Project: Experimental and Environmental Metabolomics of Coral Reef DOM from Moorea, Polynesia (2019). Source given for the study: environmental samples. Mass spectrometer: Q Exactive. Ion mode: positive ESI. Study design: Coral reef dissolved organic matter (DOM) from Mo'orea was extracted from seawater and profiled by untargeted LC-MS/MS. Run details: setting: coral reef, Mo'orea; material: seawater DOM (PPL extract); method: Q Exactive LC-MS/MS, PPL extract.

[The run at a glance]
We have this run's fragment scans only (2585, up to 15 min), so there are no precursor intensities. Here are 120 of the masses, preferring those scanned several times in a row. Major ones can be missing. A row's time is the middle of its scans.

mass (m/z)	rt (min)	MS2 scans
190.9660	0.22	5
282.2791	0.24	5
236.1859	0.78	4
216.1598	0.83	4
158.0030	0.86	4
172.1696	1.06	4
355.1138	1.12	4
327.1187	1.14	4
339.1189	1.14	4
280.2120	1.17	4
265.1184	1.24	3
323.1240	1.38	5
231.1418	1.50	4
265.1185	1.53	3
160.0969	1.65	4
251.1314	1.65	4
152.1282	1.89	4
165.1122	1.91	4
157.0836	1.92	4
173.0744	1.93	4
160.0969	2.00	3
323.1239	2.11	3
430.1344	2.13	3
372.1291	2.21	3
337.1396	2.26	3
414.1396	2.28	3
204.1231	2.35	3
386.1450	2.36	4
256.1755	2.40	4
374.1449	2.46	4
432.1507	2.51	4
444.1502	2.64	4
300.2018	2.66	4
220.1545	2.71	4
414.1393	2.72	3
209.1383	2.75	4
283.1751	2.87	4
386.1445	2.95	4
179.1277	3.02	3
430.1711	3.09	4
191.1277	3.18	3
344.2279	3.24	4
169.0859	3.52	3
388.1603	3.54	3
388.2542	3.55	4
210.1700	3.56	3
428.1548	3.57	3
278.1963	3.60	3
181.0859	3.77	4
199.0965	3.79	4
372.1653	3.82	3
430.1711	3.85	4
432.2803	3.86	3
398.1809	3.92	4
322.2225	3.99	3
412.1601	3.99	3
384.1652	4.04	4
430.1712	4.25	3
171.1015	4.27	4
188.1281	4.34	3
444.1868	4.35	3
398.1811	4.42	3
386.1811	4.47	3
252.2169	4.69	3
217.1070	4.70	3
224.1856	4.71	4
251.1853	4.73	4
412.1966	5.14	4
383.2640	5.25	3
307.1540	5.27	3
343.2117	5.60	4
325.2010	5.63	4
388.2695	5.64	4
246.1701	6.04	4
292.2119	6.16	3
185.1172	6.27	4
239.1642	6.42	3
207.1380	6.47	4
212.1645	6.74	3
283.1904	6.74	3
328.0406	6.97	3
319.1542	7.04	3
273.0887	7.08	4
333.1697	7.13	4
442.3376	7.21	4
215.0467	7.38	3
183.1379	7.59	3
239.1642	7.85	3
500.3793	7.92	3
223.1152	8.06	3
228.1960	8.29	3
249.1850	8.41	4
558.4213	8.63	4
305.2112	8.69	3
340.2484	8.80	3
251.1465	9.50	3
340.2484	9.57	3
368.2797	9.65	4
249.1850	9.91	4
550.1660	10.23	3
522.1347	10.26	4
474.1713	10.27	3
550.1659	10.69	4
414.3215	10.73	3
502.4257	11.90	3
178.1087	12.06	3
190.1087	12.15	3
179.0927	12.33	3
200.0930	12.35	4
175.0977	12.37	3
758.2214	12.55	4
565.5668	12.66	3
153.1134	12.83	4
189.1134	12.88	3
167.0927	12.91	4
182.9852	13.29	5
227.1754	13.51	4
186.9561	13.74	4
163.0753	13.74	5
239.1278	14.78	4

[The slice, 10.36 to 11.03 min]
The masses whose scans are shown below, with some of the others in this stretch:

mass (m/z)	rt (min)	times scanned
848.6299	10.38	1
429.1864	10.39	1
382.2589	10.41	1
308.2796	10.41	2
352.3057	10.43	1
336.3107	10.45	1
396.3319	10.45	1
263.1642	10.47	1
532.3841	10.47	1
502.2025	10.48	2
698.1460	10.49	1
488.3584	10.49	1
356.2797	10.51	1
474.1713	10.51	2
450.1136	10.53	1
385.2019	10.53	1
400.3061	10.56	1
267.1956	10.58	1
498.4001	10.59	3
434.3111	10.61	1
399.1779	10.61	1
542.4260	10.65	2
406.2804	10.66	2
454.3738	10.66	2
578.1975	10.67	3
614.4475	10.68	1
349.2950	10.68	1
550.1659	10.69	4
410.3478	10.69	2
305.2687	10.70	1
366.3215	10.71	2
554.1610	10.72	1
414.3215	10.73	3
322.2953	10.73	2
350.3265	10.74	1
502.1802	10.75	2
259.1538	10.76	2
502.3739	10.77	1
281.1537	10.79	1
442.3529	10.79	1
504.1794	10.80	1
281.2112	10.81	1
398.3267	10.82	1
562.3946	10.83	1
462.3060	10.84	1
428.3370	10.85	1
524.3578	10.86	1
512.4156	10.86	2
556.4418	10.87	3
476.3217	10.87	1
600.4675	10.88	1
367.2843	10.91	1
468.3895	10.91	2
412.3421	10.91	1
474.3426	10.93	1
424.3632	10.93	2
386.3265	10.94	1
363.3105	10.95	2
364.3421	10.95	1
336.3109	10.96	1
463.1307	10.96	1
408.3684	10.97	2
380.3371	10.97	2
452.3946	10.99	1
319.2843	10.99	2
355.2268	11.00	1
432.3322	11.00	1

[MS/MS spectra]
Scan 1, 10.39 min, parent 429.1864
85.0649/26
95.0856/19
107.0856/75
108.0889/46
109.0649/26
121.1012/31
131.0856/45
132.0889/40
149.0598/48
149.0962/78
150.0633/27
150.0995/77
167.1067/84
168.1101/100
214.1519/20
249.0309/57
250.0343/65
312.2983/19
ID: Fragments with one fitting formula: 167.1067 C10H15O2+, 149.0962 C10H13O+, 131.0856 C10H11+, 109.0649 C7H9O+, 107.0856 C8H11+, 95.0856 C7H11+, 85.0649 C5H9O+.

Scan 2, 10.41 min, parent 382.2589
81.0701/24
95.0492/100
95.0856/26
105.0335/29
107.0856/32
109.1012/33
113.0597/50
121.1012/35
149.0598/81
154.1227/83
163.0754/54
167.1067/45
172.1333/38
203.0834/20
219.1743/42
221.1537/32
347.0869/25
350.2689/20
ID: Tentative composition C21H36NO5+. Estimated probability 0.86.
Peaks: 221.1537 = C14H21O2+ | 219.1743 = C15H23O+ | 172.1333 = C9H18NO2+ | 167.1067 = C10H15O2+ | 163.0754 = C10H11O2+ | 154.1227 = C9H16NO+ | 149.0598 = C9H9O2+ | 113.0597 = C6H9O2+ | 109.1012 = C8H13+ | 107.0856 = C8H11+ | 105.0335 = C7H5O+ | 95.0856 = C7H11+ | 95.0492 = C6H7O+ | 81.0701 = C6H9+

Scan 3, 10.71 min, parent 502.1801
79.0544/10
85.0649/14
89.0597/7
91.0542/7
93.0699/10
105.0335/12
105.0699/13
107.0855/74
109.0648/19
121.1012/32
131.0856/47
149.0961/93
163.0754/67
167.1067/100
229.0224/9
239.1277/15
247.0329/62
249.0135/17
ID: Fragments with one fitting formula: 167.1067 C10H15O2+, 149.0961 C10H13O+, 131.0856 C10H11+, 109.0648 C7H9O+, 107.0855 C8H11+, 105.0699 C8H9+, 93.0699 C7H9+, 91.0542 C7H7+, 89.0597 C4H9O2+, 85.0649 C5H9O+, 79.0544 C6H7+.

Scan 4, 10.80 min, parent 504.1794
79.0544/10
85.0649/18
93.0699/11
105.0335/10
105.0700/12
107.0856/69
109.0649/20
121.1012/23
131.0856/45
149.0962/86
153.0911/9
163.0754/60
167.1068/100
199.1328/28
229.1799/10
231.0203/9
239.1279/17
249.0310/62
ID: Fragments with one fitting formula: 167.1068 C10H15O2+, 153.0911 C9H13O2+, 149.0962 C10H13O+, 131.0856 C10H11+, 109.0649 C7H9O+, 107.0856 C8H11+, 105.0700 C8H9+, 93.0699 C7H9+, 85.0649 C5H9O+, 79.0544 C6H7+.

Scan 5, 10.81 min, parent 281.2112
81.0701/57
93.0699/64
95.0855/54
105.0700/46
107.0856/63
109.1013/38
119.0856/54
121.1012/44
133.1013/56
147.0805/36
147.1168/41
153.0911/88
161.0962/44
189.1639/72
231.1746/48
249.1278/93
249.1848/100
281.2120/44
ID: Composition C17H29O3+; not identified further. Estimated probability 1.00.
Peaks: 281.2120 = C17H29O3+ precursor | 249.1848 = C16H25O2+ | 231.1746 = C16H23O+ | 189.1639 = C14H21+ | 153.0911 = C9H13O2+ | 147.1168 = C11H15+ | 147.0805 = C10H11O+ | 133.1013 = C10H13+ | 119.0856 = C9H11+ | 109.1013 = C8H13+ | 107.0856 = C8H11+ | 105.0700 = C8H9+ | 95.0855 = C7H11+ | 93.0699 = C7H9+ | 81.0701 = C6H9+

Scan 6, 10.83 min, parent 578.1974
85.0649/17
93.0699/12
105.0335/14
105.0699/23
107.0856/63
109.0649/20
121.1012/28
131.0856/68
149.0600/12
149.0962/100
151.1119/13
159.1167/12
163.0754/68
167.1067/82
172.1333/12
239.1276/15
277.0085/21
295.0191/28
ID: Fragments with one fitting formula: 172.1333 C9H18NO2+, 167.1067 C10H15O2+, 159.1167 C12H15+, 151.1119 C10H15O+, 149.0962 C10H13O+, 131.0856 C10H11+, 109.0649 C7H9O+, 107.0856 C8H11+, 105.0699 C8H9+, 93.0699 C7H9+, 85.0649 C5H9O+. Formula candidates: C26H32N3O12+ 0.18.

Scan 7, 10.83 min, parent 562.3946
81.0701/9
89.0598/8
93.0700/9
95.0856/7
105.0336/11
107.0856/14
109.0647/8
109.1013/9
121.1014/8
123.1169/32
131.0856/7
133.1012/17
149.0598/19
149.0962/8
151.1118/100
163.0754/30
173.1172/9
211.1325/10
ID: Tentative composition C29H56NO9+. Estimated probability 0.59.
Peaks: 211.1325 = C12H19O3+ | 173.1172 = C9H17O3+ | 163.0754 = C10H11O2+ | 151.1118 = C10H15O+ | 149.0962 = C10H13O+ | 149.0598 = C9H9O2+ | 133.1012 = C10H13+ | 131.0856 = C10H11+ | 123.1169 = C9H15+ | 109.1013 = C8H13+ | 109.0647 = C7H9O+ | 107.0856 = C8H11+ | 105.0336 = C7H5O+ | 95.0856 = C7H11+ | 93.0700 = C7H9+ | 89.0598 = C4H9O2+ | 81.0701 = C6H9+

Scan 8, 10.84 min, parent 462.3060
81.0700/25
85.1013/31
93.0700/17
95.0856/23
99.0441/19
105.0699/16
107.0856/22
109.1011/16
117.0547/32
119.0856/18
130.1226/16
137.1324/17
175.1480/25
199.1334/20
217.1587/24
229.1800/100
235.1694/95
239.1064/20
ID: Tentative composition C23H44NO8+. The call may need more than this one scan. Estimated probability 0.67.
Peaks: 239.1064 = C16H15O2+ | 235.1694 = C15H23O2+ | 229.1800 = C13H25O3+ | 217.1587 = C15H21O+ | 199.1334 = C11H19O3+ | 175.1480 = C13H19+ | 137.1324 = C10H17+ | 119.0856 = C9H11+ | 117.0547 = C5H9O3+ | 109.1011 = C8H13+ | 107.0856 = C8H11+ | 105.0699 = C8H9+ | 99.0441 = C5H7O2+ | 95.0856 = C7H11+ | 93.0700 = C7H9+ | 85.1013 = C6H13+ | 81.0700 = C6H9+

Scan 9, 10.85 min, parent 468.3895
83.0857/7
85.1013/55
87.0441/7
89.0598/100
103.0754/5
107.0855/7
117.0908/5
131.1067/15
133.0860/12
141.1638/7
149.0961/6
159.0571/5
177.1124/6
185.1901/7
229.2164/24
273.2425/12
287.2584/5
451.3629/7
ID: Likely formula C24H50O7 ([M+NH4]+, ion C24H54NO7+). Estimated probability 0.97. Class: Organooxygen compounds.
Peaks: 451.3629 = C24H51O7+ | 229.2164 = C14H29O2+ | 185.1901 = C12H25O+ | 149.0961 = C10H13O+ | 141.1638 = C10H21+ | 131.1067 = C7H15O2+ | 117.0908 = C6H13O2+ | 107.0855 = C8H11+ | 103.0754 = C5H11O2+ | 87.0441 = C4H7O2+ | 85.1013 = C6H13+ | 83.0857 = C6H11+

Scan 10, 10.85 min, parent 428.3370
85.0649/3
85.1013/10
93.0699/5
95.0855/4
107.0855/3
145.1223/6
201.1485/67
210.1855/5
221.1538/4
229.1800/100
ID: Tentative composition C24H46NO5+. Estimated probability 0.88.
Peaks: 229.1800 = C13H25O3+ | 210.1855 = C13H24NO+ | 201.1485 = C11H21O3+ | 145.1223 = C8H17O2+ | 93.0699 = C7H9+ | 85.1013 = C6H13+

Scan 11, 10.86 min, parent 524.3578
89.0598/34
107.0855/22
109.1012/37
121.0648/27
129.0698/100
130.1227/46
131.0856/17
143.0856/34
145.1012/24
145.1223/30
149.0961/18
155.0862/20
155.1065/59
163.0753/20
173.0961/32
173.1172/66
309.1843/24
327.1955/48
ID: Composition C29H50NO7+; not identified further. A better scan would help confirm this. Estimated probability 0.95.
Peaks: 173.1172 = C9H17O3+ | 173.0961 = C12H13O+ | 163.0753 = C10H11O2+ | 155.1065 = C9H15O2+ | 155.0862 = C12H11+ | 149.0961 = C10H13O+ | 145.1223 = C8H17O2+ | 145.1012 = C11H13+ | 143.0856 = C11H11+ | 131.0856 = C10H11+ | 129.0698 = C10H9+ | 121.0648 = C8H9O+ | 109.1012 = C8H13+ | 107.0855 = C8H11+

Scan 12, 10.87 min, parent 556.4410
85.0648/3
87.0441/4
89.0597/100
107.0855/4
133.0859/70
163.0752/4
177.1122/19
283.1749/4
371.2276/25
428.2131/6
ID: Likely Octaethylene glycol monododecyl ether, CCCCCCCCCCCCOCCOCCOCCOCCOCCOCCOCCOCCO or a close isomer (C28H58O9, [M+NH4]+). Estimated probability 0.73. Class: Organooxygen compounds.
Peaks: 371.2276 = C16H35O9+ | 177.1122 = C8H17O4+ | 133.0859 = C6H13O3+ | 89.0597 = C4H9O2+ | 87.0441 = C4H7O2+

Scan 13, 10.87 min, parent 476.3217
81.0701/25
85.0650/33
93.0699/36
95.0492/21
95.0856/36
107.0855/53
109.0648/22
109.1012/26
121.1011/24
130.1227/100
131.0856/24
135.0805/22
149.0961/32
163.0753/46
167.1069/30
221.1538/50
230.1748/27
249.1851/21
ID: Tentative composition C24H46NO8+. Estimated probability 0.84.
Peaks: 249.1851 = C16H25O2+ | 230.1748 = C12H24NO3+ | 221.1538 = C14H21O2+ | 167.1069 = C10H15O2+ | 163.0753 = C10H11O2+ | 149.0961 = C10H13O+ | 135.0805 = C9H11O+ | 131.0856 = C10H11+ | 109.1012 = C8H13+ | 109.0648 = C7H9O+ | 107.0855 = C8H11+ | 95.0856 = C7H11+ | 95.0492 = C6H7O+ | 93.0699 = C7H9+ | 85.0650 = C5H9O+ | 81.0701 = C6H9+

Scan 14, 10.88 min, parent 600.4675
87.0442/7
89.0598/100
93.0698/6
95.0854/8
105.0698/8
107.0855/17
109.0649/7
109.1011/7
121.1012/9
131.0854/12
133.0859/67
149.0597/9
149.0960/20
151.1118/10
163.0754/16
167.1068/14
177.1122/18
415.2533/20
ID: Likely Polidocanol, CCCCCCCCCCCCOCCOCCOCCOCCOCCOCCOCCOCCOCCO or a close isomer (C30H62O10, [M+NH4]+). Estimated probability 0.78. Class: Organooxygen compounds.
Peaks: 415.2533 = C18H39O10+ | 177.1122 = C8H17O4+ | 167.1068 = C10H15O2+ | 163.0754 = C10H11O2+ | 151.1118 = C10H15O+ | 149.0960 = C10H13O+ | 149.0597 = C9H9O2+ | 133.0859 = C6H13O3+ | 131.0854 = C10H11+ | 109.1011 = C8H13+ | 109.0649 = C7H9O+ | 107.0855 = C8H11+ | 105.0698 = C8H9+ | 95.0854 = C7H11+ | 93.0698 = C7H9+ | 89.0598 = C4H9O2+ | 87.0442 = C4H7O2+

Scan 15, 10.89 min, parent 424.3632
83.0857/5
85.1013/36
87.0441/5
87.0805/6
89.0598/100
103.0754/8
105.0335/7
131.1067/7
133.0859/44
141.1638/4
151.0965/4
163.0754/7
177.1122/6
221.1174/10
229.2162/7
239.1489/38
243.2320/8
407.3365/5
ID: Likely Laureth-5, CCCCCCCCCCCCOCCOCCOCCOCCOCCO or a close isomer (C22H46O6, [M+NH4]+). Estimated probability 0.78. Class: Organooxygen compounds.
Peaks: 407.3365 = C22H47O6+ | 239.1489 = C10H23O6+ | 229.2162 = C14H29O2+ | 151.0965 = C6H15O4+ | 141.1638 = C10H21+ | 131.1067 = C7H15O2+ | 105.0335 = C7H5O+ | 103.0754 = C5H11O2+ | 87.0805 = C5H11O+ | 87.0441 = C4H7O2+ | 85.1013 = C6H13+ | 83.0857 = C6H11+

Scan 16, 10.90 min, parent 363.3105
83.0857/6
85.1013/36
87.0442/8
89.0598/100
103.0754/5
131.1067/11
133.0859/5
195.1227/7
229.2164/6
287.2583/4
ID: Likely formula C20H42O5 ([M+H]+, ion C20H43O5+). Estimated probability 0.99. Class: Organooxygen compounds.
Peaks: 229.2164 = C14H29O2+ | 195.1227 = C8H19O5+ | 131.1067 = C7H15O2+ | 103.0754 = C5H11O2+ | 87.0442 = C4H7O2+ | 85.1013 = C6H13+ | 83.0857 = C6H11+

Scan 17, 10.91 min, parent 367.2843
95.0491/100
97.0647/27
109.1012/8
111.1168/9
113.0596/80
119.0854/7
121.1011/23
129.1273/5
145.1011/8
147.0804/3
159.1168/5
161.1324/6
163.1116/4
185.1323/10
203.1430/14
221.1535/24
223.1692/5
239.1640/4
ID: Composition C22H39O4+; not identified further. Estimated probability 0.95.
Peaks: 239.1640 = C14H23O3+ | 223.1692 = C14H23O2+ | 221.1535 = C14H21O2+ | 185.1323 = C14H17+ | 163.1116 = C11H15O+ | 161.1324 = C12H17+ | 159.1168 = C12H15+ | 145.1011 = C11H13+ | 129.1273 = C8H17O+ | 119.0854 = C9H11+ | 113.0596 = C6H9O2+ | 111.1168 = C8H15+ | 109.1012 = C8H13+ | 97.0647 = C6H9O+ | 95.0491 = C6H7O+

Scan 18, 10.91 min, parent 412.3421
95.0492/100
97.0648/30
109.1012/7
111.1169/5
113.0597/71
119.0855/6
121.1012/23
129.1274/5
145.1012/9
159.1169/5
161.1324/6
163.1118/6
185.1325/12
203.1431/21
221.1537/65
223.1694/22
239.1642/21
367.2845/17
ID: Composition C24H46NO4+; not identified further. Estimated probability 0.92.
Peaks: 367.2845 = C22H39O4+ | 239.1642 = C14H23O3+ | 223.1694 = C14H23O2+ | 221.1537 = C14H21O2+ | 203.1431 = C14H19O+ | 185.1325 = C14H17+ | 163.1118 = C11H15O+ | 161.1324 = C12H17+ | 159.1169 = C12H15+ | 145.1012 = C11H13+ | 129.1274 = C8H17O+ | 119.0855 = C9H11+ | 113.0597 = C6H9O2+ | 111.1169 = C8H15+ | 109.1012 = C8H13+ | 97.0648 = C6H9O+ | 95.0492 = C6H7O+

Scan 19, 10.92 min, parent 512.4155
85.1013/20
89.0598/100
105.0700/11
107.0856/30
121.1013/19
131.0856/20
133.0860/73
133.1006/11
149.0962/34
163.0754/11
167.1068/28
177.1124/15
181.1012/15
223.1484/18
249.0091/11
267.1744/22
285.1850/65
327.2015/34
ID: Tentative composition C26H58NO8+. Estimated probability 0.64.
Chance of each structure for C26H54O8 [M+NH4]+: Dodecylheptaglycol, CCCCCCCCCCCCOCCOCCOCCOCCOCCOCCOCCO (0.38) | none of these (0.62)
Peaks: 327.2015 = C14H31O8+ | 223.1484 = C17H19+ | 181.1012 = C14H13+ | 177.1124 = C8H17O4+ | 167.1068 = C10H15O2+ | 163.0754 = C10H11O2+ | 149.0962 = C10H13O+ | 133.1006 = C10H13+ | 133.0860 = C6H13O3+ | 131.0856 = C10H11+ | 107.0856 = C8H11+ | 105.0700 = C8H9+ | 89.0598 = C4H9O2+ | 85.1013 = C6H13+

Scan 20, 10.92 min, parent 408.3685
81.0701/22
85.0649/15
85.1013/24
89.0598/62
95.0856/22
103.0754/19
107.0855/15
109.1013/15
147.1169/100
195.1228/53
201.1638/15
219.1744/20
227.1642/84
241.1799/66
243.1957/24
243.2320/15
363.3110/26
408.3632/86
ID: Neutral losses: C2H7N to 363.3110. Fragments with one fitting formula: 147.1169 C11H15+, 109.1013 C8H13+, 107.0855 C8H11+, 103.0754 C5H11O2+, 95.0856 C7H11+, 89.0598 C4H9O2+, 85.1013 C6H13+, 85.0649 C5H9O+, 81.0701 C6H9+. Possible markers: 89.0598 (polyethylene glycol unit).

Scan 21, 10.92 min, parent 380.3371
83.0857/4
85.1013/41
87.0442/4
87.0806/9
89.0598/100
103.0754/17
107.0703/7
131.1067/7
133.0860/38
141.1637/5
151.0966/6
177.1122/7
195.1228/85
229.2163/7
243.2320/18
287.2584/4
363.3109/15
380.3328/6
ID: Comes out with scan 16, and the two masses fit one molecule, C20H42O5, as [M+H]+ there and [M+NH4]+ here. Likely 3,6,9,12-Tetraoxatetracosan-1-ol, CCCCCCCCCCCCOCCOCCOCCOCCO or a close isomer (C20H42O5, [M+NH4]+). Estimated probability 0.80. Class: Organooxygen compounds.
Peaks: 380.3328 = C20H46NO5+ precursor | 363.3109 = C20H43O5+ | 287.2584 = C17H35O3+ | 195.1228 = C8H19O5+ | 151.0966 = C6H15O4+ | 141.1637 = C10H21+ | 131.1067 = C7H15O2+ | 107.0703 = C4H11O3+ | 103.0754 = C5H11O2+ | 87.0806 = C5H11O+ | 87.0442 = C4H7O2+ | 85.1013 = C6H13+ | 83.0857 = C6H11+

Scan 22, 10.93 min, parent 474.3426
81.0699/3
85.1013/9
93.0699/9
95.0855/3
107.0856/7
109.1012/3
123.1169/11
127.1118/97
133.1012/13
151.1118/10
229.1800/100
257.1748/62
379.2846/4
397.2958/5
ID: Tentative composition C25H48NO7+. Estimated probability 0.75.
Peaks: 397.2958 = C23H41O5+ | 379.2846 = C23H39O4+ | 257.1748 = C14H25O4+ | 229.1800 = C13H25O3+ | 151.1118 = C10H15O+ | 133.1012 = C10H13+ | 127.1118 = C8H15O+ | 123.1169 = C9H15+ | 107.0856 = C8H11+ | 93.0699 = C7H9+ | 85.1013 = C6H13+

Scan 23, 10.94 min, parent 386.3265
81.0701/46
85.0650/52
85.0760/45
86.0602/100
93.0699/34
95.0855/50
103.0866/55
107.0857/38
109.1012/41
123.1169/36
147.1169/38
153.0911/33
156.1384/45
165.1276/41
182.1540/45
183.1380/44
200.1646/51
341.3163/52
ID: Tentative composition C22H44NO4+. Estimated probability 0.52.
Peaks: 200.1646 = C11H22NO2+ | 183.1380 = C11H19O2+ | 182.1540 = C11H20NO+ | 165.1276 = C11H17O+ | 156.1384 = C9H18NO+ | 153.0911 = C9H13O2+ | 147.1169 = C11H15+ | 123.1169 = C9H15+ | 109.1012 = C8H13+ | 107.0857 = C8H11+ | 95.0855 = C7H11+ | 93.0699 = C7H9+ | 86.0602 = C4H8NO+ | 85.0650 = C5H9O+ | 81.0701 = C6H9+

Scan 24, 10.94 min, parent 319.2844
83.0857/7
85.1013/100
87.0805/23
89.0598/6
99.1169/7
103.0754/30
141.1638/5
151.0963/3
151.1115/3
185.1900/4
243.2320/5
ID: Tentatively Triethylene Glycol Monododecyl Ether, CCCCCCCCCCCCOCCOCCOCCO or a related isomer (C18H38O4, [M+H]+). Estimated probability 0.57. Class: Organooxygen compounds.
Peaks: 243.2320 = C15H31O2+ | 141.1638 = C10H21+ | 103.0754 = C5H11O2+ | 99.1169 = C7H15+ | 87.0805 = C5H11O+ | 85.1013 = C6H13+ | 83.0857 = C6H11+

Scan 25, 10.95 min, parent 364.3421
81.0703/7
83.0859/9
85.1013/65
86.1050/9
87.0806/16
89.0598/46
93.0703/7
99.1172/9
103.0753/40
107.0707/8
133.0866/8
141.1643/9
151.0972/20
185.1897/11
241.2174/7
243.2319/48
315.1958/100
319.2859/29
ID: Likely formula C20H42O4 ([M+NH4]+, ion C20H46NO4+). Estimated probability 0.86. Class: Organooxygen compounds. A better scan would help confirm this.
Chance of each structure for C20H42O4 [M+NH4]+: 2-[2-(2-tetradecoxyethoxy)ethoxy]ethanol, CCCCCCCCCCCCCCOCCOCCOCCO (0.42) | none of these (0.58)
Peaks: 185.1897 = C12H25O+ | 151.0972 = C6H15O4+ | 141.1643 = C10H21+ | 107.0707 = C4H11O3+ | 103.0753 = C5H11O2+ | 99.1172 = C7H15+ | 93.0703 = C7H9+ | 87.0806 = C5H11O+ | 85.1013 = C6H13+ | 83.0859 = C6H11+ | 81.0703 = C6H9+

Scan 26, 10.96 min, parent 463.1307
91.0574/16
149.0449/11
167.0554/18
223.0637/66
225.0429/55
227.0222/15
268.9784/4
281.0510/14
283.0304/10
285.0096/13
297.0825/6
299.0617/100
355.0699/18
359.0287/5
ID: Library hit: CC1CN(c2ccc(OC(F)(F)F)cc2)CC(C)N1S(=O)(=O)c1cccc2c1CC(C(=O)O)C2; C23H25F3N2O5S; [M+H-2H2O]+.
Peaks: 355.0699 = C19H10F3N2O2+ | 299.0617 = C16H13NO3S+• | 297.0825 = C20H10FN2+ | 283.0304 = C15H9NO3S+• | 91.0574 = C4H11S+

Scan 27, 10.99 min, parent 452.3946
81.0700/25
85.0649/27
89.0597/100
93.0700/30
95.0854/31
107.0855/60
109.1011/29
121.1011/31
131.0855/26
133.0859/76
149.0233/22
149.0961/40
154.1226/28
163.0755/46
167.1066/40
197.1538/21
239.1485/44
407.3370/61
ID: Composition C24H54NO6+; not identified further. Estimated probability 0.99. Class: Organooxygen compounds.
Peaks: 407.3370 = C22H47O6+ | 239.1485 = C10H23O6+ | 197.1538 = C12H21O2+ | 167.1066 = C10H15O2+ | 154.1226 = C9H16NO+ | 149.0961 = C10H13O+ | 131.0855 = C10H11+ | 109.1011 = C8H13+ | 107.0855 = C8H11+ | 95.0854 = C7H11+ | 93.0700 = C7H9+ | 85.0649 = C5H9O+ | 81.0700 = C6H9+

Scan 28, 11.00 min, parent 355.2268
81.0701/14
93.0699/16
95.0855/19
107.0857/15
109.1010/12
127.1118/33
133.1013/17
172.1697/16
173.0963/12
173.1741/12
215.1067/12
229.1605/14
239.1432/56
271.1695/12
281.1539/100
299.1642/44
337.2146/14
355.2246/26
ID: Composition C23H31O3+; not identified further. Estimated probability 1.00.
Peaks: 355.2246 = C23H31O3+ precursor | 299.1642 = C19H23O3+ | 281.1539 = C19H21O2+ | 271.1695 = C18H23O2+ | 239.1432 = C17H19O+ | 215.1067 = C14H15O2+ | 173.0963 = C12H13O+ | 133.1013 = C10H13+ | 127.1118 = C8H15O+ | 109.1010 = C8H13+ | 107.0857 = C8H11+ | 95.0855 = C7H11+ | 93.0699 = C7H9+ | 81.0701 = C6H9+

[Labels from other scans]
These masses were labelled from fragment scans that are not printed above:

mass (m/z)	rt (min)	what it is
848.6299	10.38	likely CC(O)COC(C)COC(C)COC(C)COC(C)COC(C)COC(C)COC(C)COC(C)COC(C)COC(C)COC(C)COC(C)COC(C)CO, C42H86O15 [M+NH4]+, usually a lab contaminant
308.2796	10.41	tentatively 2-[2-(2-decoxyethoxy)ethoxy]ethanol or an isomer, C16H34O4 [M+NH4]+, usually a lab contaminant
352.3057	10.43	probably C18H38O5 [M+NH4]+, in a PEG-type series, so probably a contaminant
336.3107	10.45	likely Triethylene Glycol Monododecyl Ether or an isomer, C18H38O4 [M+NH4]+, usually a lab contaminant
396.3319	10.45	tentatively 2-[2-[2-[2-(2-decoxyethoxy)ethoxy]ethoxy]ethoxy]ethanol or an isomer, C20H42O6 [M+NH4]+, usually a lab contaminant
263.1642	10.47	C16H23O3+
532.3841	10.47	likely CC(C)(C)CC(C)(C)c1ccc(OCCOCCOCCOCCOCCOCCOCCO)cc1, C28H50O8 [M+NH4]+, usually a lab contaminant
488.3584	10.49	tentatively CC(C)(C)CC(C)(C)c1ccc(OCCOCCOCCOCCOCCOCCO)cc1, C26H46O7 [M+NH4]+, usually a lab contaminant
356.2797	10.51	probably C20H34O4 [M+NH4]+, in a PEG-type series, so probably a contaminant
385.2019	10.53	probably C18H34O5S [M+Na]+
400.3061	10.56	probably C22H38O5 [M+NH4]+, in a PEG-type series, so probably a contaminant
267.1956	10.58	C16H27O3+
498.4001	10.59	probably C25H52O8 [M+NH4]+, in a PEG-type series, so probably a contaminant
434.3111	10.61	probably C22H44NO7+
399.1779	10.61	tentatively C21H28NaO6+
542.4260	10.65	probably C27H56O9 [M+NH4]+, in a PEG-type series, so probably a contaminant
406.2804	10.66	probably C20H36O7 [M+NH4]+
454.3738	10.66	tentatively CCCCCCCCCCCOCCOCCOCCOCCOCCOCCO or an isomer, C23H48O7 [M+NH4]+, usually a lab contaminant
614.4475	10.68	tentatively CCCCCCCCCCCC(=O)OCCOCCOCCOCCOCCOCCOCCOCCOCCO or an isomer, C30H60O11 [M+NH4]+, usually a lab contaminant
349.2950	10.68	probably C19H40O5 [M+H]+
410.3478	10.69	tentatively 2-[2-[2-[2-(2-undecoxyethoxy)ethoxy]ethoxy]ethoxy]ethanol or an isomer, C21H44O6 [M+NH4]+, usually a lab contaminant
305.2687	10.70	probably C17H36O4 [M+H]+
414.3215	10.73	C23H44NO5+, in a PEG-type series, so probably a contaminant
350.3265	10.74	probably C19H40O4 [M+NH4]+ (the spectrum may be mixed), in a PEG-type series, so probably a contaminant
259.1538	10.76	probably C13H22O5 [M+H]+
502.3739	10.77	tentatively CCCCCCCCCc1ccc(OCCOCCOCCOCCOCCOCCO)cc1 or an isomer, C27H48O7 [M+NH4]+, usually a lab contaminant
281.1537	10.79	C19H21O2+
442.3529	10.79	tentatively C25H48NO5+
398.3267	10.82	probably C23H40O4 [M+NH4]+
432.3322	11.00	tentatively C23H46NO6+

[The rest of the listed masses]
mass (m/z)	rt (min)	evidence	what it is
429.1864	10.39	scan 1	not assigned
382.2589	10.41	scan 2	tentatively C21H36NO5+
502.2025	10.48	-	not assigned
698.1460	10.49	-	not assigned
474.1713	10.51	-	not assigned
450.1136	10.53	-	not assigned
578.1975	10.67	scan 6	not assigned
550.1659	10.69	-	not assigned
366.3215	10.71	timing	probably [M+NH4]+ of the molecule that gives 349.2950 (C19H40O5)
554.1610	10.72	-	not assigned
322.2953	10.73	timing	probably [M+NH4]+ of the molecule that gives 305.2687 (C17H36O4)
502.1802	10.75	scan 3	not assigned
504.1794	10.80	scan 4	not assigned
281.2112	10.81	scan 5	C17H29O3+
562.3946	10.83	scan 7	tentatively C29H56NO9+
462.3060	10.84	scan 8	tentatively C23H44NO8+
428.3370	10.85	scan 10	tentatively C24H46NO5+
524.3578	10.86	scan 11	probably C29H50NO7+
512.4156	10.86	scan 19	tentatively C26H58NO8+, in a PEG-type series, so probably a contaminant
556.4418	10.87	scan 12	likely Octaethylene glycol monododecyl ether or an isomer, C28H58O9 [M+NH4]+, usually a lab contaminant
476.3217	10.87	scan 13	tentatively C24H46NO8+
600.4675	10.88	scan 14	likely Polidocanol or an isomer, C30H62O10 [M+NH4]+, usually a lab contaminant
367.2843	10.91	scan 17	C22H39O4+
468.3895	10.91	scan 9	probably C24H50O7 [M+NH4]+, in a PEG-type series, so probably a contaminant
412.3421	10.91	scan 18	C24H46NO4+
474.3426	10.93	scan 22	tentatively C25H48NO7+
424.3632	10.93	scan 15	likely Laureth-5 or an isomer, C22H46O6 [M+NH4]+, usually a lab contaminant
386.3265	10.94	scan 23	tentatively C22H44NO4+
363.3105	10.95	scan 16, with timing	probably [M+H]+ of the molecule that gives 380.3371 (likely 3,6,9,12-Tetraoxatetracosan-1-ol or an isomer), usually a lab contaminant
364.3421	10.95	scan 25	probably C20H42O4 [M+NH4]+, in a PEG-type series, so probably a contaminant
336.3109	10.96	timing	probably [M+NH4]+ of the molecule that gives 319.2843 (tentatively Triethylene Glycol Monododecyl Ether or an isomer), usually a lab contaminant
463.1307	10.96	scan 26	putatively CC1CN(c2ccc(OC(F)(F)F)cc2)CC(C)N1S(=O)(=O)c1cccc2c1CC(C(=O)O)C2, C23H25F3N2O5S [M+H-2H2O]+
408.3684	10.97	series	likely an ethoxylated polymer, one of a series with steps of C2H4O
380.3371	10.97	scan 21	likely 3,6,9,12-Tetraoxatetracosan-1-ol or an isomer, C20H42O5 [M+NH4]+, usually a lab contaminant
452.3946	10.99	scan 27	C24H54NO6+, in a PEG-type series, so probably a contaminant
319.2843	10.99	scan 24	tentatively Triethylene Glycol Monododecyl Ether or an isomer, C18H38O4 [M+H]+, usually a lab contaminant
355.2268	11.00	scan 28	C23H31O3+

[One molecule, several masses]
- At 10.68 min, 2 masses probably come from one molecule, C19H40O5: 349.2950 [M+H]+ and 366.3215 [M+NH4]+.
- At 10.70 min, 2 masses probably come from one molecule, C17H36O4: 305.2687 [M+H]+ and 322.2953 [M+NH4]+.
- At 10.97 min, 2 masses probably come from one molecule, likely 3,6,9,12-Tetraoxatetracosan-1-ol or an isomer (C20H42O5), usually a lab contaminant: 380.3371 [M+NH4]+ and 363.3105 [M+H]+.
- At 10.99 min, 2 masses probably come from one molecule, tentatively Triethylene Glycol Monododecyl Ether or an isomer (C18H38O4), usually a lab contaminant: 319.2843 [M+H]+ and 336.3109 [M+NH4]+.